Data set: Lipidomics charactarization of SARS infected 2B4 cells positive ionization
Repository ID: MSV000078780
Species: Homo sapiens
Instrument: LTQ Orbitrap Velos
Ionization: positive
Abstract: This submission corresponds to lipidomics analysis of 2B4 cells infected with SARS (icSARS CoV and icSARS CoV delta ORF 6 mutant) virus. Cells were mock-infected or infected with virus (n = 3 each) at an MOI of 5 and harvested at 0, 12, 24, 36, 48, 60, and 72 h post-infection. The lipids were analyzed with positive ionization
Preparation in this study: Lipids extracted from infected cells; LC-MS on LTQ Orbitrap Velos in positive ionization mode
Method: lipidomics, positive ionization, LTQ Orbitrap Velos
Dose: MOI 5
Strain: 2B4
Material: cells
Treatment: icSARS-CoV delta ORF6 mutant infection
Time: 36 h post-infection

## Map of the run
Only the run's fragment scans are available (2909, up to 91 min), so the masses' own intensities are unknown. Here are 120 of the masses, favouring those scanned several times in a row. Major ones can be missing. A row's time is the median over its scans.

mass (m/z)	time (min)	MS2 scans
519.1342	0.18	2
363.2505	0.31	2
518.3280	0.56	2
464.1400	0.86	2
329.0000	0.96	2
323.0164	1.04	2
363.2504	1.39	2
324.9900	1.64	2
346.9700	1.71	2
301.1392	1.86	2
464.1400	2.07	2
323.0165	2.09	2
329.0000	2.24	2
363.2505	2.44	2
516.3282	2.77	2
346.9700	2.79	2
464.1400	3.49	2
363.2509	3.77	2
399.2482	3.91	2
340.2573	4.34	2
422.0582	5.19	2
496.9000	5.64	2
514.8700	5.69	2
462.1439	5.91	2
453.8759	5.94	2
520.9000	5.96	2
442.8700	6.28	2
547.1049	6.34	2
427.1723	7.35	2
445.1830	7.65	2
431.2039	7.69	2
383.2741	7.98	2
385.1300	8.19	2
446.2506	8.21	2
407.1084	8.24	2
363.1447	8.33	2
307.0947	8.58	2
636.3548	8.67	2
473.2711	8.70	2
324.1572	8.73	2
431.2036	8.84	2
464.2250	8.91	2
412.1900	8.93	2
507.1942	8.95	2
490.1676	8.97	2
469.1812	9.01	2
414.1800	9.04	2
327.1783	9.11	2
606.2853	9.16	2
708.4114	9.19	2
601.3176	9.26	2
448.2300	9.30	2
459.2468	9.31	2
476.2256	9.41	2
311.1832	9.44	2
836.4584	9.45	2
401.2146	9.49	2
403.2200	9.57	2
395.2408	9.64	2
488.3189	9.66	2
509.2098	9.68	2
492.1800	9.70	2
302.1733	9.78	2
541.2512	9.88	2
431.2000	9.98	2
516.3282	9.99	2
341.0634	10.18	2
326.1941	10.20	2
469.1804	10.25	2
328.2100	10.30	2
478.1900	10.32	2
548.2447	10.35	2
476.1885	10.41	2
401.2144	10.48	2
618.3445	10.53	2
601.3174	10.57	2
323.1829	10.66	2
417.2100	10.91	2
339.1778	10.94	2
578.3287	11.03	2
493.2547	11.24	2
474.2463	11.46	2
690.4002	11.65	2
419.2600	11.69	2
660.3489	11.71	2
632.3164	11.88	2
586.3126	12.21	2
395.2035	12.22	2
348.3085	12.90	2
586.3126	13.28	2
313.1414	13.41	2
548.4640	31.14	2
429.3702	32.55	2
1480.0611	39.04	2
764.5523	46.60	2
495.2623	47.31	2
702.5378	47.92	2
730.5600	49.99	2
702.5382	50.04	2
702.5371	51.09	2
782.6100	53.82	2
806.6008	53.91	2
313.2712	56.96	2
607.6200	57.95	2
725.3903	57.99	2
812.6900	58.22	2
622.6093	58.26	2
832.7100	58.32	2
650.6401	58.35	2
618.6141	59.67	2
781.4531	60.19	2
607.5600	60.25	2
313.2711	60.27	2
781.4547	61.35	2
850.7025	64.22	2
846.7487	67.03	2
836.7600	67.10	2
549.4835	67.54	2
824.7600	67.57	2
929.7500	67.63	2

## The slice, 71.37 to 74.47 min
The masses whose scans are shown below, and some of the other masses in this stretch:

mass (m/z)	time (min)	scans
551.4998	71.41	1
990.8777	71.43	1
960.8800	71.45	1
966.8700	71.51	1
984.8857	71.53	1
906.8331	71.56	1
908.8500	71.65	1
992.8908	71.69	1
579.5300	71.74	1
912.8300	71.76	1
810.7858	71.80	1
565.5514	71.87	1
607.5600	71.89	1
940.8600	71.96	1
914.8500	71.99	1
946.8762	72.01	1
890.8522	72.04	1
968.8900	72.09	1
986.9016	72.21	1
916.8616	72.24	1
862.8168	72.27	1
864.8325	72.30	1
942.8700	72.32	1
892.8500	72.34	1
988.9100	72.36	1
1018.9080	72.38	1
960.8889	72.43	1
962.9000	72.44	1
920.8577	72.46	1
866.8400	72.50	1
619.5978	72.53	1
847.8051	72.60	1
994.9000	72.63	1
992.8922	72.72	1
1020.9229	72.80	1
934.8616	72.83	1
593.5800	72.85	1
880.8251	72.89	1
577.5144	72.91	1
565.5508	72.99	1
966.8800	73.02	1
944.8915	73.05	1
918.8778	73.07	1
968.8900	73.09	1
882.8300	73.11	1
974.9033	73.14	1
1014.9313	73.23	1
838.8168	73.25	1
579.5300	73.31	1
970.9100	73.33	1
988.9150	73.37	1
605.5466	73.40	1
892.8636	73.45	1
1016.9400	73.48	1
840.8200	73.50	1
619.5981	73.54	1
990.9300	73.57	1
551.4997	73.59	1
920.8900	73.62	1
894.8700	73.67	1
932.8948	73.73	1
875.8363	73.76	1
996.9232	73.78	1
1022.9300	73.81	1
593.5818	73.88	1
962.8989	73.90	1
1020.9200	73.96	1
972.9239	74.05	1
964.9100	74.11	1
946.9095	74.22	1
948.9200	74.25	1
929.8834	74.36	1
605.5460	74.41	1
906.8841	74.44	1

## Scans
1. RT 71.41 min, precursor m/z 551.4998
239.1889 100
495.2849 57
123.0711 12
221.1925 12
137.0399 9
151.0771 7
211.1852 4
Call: Composition C35H67O4+; not identified further. A better scan would help confirm this.

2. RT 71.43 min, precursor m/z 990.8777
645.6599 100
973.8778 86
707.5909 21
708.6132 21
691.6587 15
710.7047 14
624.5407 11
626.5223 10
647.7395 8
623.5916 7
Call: Ion formula probably C65H116NO5+. This ion alone may not settle the call.
Fragment ions: 623.5916: C40H79O4+ | 647.7395: C46H95+ | 691.6587: C45H87O4+ | 707.5909: C47H79O4+

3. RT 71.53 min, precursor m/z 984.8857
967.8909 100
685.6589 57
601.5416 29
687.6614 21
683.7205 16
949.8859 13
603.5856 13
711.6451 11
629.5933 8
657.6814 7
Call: Ion formula probably C63H118NO6+.
Fragment ions: 601.5416: C36H73O6+ | 657.6814: C46H89O+ | 685.6589: C43H89O5+ | 687.6614: C46H87O3+ | 711.6451: C44H87O6+

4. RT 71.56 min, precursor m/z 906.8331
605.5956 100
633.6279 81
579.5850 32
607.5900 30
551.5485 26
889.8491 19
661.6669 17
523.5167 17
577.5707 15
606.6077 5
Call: Ion formula probably C57H112NO6+. A better scan would help confirm this.

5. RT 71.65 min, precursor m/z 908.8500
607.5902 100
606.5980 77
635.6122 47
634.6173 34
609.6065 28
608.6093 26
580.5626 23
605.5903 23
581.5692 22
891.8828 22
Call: Ion formula probably C57H112NO6+. The selected precursor is its M+2 isotope peak.

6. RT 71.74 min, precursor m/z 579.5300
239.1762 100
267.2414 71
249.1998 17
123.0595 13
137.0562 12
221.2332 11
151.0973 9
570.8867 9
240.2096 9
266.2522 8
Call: Composition C37H71O4+; not identified further. A better scan would help confirm this.

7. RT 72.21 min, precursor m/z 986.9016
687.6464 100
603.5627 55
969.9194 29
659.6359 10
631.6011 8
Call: Ion formula probably C63H120NO6+.
Fragment ions: 603.5627: C40H75O3+ | 631.6011: C42H79O3+ | 659.6359: C44H83O3+ | 687.6464: C42H87O6+

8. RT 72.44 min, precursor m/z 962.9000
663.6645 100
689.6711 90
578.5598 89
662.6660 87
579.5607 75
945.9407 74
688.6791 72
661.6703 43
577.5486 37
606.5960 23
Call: Ion formula probably C61H118NO6+. The selected precursor is its M+2 isotope peak.

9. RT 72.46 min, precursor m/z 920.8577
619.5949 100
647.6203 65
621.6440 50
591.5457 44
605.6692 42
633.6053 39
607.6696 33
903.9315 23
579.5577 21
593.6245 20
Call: Ion formula probably C58H114NO6+.
Fragment ions: 593.6245: C40H81O2+ | 607.6696: C42H87O+ | 619.5949: C41H79O3+ | 621.6440: C42H85O2+

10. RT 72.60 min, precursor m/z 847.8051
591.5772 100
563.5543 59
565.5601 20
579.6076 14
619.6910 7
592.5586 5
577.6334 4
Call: Ion formula probably C55H107O5+. Much of the strong signal is not assigned to this ion.

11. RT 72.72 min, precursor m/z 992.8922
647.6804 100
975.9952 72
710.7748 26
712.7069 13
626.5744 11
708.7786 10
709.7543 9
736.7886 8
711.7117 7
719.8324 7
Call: Ion formula probably C65H118NO5+. A better scan would help confirm this.

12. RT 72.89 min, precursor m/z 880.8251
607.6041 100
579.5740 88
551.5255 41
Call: Ion formula probably C55H110NO6+. A better scan would help confirm this.
Fragment ions: 579.5740: C38H75O3+ | 607.6041: C40H79O3+

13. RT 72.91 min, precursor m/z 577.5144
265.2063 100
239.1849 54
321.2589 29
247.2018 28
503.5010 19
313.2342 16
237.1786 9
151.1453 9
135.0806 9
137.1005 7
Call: Ion formula probably C37H69O4+. A better scan would help confirm this.

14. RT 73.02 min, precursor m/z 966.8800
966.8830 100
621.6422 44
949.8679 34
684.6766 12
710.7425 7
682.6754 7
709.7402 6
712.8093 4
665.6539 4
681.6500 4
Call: Ion formula probably C61H117NNaO5+. This ion alone may not settle the call.
Fragment ions: 684.6766: C43H90NO4+ | 709.7402: C47H97O3+ | 966.8830: C61H117NNaO5+ precursor

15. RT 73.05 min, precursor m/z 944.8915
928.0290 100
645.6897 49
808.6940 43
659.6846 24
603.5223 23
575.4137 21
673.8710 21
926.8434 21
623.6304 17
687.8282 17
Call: Ion formula probably C61H118NO5+. A better scan would help confirm this.

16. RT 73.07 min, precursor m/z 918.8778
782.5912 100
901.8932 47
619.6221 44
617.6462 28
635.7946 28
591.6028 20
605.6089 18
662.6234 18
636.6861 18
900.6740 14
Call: Ion formula probably C59H116NO5+. A better scan would help confirm this.

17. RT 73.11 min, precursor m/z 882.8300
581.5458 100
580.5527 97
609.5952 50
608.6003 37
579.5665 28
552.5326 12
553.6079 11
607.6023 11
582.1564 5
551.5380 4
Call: Ion formula probably C55H110NO6+. The selected precursor is its M+2 isotope peak.

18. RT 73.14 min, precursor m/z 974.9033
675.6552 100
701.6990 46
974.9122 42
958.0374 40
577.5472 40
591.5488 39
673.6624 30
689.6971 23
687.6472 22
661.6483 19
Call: Ion formula probably C62H120NO6+.
Fragment ions: 577.5472: C38H73O3+ | 661.6483: C44H85O3+ | 675.6552: C45H87O3+ | 687.6472: C42H87O6+ | 974.9122: C62H120NO6+ precursor

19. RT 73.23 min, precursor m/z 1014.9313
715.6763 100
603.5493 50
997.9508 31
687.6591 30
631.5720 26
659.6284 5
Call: Ion formula probably C65H124NO6+.
Fragment ions: 603.5493: C36H75O6+ | 659.6284: C44H83O3+ | 687.6591: C46H87O3+ | 715.6763: C44H91O6+

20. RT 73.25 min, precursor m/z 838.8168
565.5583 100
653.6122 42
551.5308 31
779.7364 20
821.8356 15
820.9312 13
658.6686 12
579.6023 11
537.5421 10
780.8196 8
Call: Ion formula probably C53H108NO5+.
Fragment ions: 551.5308: C36H71O3+ | 565.5583: C37H73O3+ | 579.6023: C39H79O2+ | 779.7364: C50H99O5+ (C3H9N lost) | 780.8196: C51H106NO3+ (C2H2O2 lost)

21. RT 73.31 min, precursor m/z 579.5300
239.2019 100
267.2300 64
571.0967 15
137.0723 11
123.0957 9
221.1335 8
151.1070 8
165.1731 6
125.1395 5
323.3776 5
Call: Composition C37H71O4+; not identified further. A better scan would help confirm this.

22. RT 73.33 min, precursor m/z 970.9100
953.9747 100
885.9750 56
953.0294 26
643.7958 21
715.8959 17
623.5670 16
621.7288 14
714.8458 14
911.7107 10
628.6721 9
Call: Ion formula probably C63H120NO5+. A better scan would help confirm this. Much of the strong signal is not assigned to this ion.

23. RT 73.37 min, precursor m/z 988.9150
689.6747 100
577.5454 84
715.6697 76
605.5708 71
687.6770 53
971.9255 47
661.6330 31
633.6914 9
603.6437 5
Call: Ion formula probably C63H122NO6+. A better scan would help confirm this.
Fragment ions: 577.5454: C38H73O3+ | 603.6437: C42H83O+ | 633.6914: C44H89O+ | 689.6747: C46H89O3+ | 715.6697: C44H91O6+

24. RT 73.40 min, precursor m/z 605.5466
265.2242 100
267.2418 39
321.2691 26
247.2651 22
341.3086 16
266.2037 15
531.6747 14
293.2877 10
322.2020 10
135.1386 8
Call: Ion formula probably C39H73O4+. A better scan would help confirm this.

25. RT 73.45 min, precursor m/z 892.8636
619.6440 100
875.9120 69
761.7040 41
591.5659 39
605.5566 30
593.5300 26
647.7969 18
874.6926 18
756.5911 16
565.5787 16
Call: Ion formula probably C57H114NO5+.

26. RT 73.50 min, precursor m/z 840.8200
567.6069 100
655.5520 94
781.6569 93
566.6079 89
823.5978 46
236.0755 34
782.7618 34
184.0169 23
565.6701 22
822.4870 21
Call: Ion formula probably C53H108NO5+. The selected precursor is its M+2 isotope peak.

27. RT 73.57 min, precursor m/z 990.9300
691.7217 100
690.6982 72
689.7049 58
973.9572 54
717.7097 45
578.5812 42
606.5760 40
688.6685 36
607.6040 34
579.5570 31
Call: Ion formula probably C63H124NO6+. A better scan would help confirm this.
Fragment ions: 578.5812: C38H76NO2+ | 606.5760: C39H76NO3+ | 607.6040: C40H79O3+ | 689.7049: C47H93O2+ | 691.7217: C47H95O2+ | 717.7097: C48H93O3+

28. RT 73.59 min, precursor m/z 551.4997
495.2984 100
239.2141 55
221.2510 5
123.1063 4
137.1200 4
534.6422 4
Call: Composition C35H67O4+; not identified further. A better scan would help confirm this.

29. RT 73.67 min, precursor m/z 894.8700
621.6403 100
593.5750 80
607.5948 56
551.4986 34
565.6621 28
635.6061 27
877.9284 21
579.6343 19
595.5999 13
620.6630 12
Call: Ion formula probably C57H114NO5+. The selected precursor is its M+2 isotope peak.

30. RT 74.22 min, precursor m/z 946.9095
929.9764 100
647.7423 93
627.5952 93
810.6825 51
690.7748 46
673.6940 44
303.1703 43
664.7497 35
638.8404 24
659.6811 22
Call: Ion formula probably C61H120NO5+. A better scan would help confirm this.

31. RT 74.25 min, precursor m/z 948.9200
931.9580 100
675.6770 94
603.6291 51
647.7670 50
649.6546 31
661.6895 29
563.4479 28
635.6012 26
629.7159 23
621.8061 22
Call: Ion formula probably C61H120NO5+. The selected precursor is its M+2 isotope peak.

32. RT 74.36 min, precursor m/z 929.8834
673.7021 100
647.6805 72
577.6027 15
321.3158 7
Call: Ion formula probably C61H117O5+. A better scan would help confirm this.

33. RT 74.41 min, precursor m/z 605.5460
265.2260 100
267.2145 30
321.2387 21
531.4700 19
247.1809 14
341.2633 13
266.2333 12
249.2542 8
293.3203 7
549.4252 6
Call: Ion formula probably C39H73O4+. A better scan would help confirm this.

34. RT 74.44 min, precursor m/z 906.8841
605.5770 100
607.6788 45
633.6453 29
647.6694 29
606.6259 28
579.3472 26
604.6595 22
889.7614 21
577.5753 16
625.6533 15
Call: Ion formula probably C58H116NO5+.
Fragment ions: 605.5770: C40H77O3+ | 633.6453: C43H85O2+ | 647.6694: C44H87O2+

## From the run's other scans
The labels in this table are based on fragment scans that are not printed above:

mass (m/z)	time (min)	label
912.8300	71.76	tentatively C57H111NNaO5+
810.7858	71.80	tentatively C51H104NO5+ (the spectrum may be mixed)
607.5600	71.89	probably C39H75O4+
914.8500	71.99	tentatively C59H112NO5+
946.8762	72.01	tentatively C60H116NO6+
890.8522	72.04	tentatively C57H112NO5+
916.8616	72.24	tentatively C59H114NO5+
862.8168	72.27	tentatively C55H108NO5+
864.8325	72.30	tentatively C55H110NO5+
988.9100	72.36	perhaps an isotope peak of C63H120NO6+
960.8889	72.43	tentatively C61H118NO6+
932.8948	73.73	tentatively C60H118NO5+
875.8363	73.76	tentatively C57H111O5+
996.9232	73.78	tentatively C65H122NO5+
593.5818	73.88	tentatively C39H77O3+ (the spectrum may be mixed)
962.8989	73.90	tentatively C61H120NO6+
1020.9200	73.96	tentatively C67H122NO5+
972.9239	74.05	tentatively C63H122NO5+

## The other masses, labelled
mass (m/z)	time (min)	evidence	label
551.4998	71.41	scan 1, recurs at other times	probably C35H67O4+ (perhaps background, or a peak's tail)
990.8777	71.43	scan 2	tentatively C65H116NO5+
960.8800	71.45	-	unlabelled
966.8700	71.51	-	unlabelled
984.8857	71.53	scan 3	tentatively C63H118NO6+
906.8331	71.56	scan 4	tentatively C57H112NO6+
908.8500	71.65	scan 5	perhaps an isotope peak of C57H112NO6+
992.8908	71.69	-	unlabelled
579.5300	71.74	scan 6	probably C37H71O4+
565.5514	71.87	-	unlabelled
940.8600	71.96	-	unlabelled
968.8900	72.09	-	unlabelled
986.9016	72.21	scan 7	tentatively C63H120NO6+
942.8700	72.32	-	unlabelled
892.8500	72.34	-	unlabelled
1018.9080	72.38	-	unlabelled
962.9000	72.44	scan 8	perhaps an isotope peak of C61H118NO6+
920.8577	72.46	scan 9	tentatively C58H114NO6+
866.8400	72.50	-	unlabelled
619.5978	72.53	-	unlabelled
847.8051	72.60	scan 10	tentatively C55H107O5+ (the spectrum may be mixed)
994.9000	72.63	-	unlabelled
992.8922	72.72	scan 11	tentatively C65H118NO5+
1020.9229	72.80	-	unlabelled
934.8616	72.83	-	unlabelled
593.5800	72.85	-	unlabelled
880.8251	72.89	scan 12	tentatively C55H110NO6+
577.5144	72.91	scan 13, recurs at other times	tentatively C37H69O4+ (perhaps background, or a peak's tail)
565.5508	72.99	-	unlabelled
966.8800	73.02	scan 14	tentatively C61H117NNaO5+
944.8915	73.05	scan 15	tentatively C61H118NO5+
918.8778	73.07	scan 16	tentatively C59H116NO5+
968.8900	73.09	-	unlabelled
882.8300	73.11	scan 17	perhaps an isotope peak of C55H110NO6+
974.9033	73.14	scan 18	tentatively C62H120NO6+
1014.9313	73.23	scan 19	tentatively C65H124NO6+
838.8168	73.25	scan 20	tentatively C53H108NO5+
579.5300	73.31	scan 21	probably C37H71O4+
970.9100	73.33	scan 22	tentatively C63H120NO5+ (the spectrum may be mixed)
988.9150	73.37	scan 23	tentatively C63H122NO6+
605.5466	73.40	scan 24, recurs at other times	tentatively C39H73O4+ (perhaps background, or a peak's tail)
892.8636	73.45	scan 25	tentatively C57H114NO5+
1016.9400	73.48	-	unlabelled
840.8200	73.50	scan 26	perhaps an isotope peak of C53H108NO5+
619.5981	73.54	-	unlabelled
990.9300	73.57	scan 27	tentatively C63H124NO6+
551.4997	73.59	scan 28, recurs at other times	probably C35H67O4+ (perhaps background, or a peak's tail)
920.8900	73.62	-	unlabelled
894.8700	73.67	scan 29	perhaps an isotope peak of C57H114NO5+
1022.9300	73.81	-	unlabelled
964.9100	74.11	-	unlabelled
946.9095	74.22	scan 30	tentatively C61H120NO5+
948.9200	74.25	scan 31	perhaps an isotope peak of C61H120NO5+
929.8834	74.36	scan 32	tentatively C61H117O5+
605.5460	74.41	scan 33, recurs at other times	tentatively C39H73O4+ (perhaps background, or a peak's tail)
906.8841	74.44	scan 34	tentatively C58H116NO5+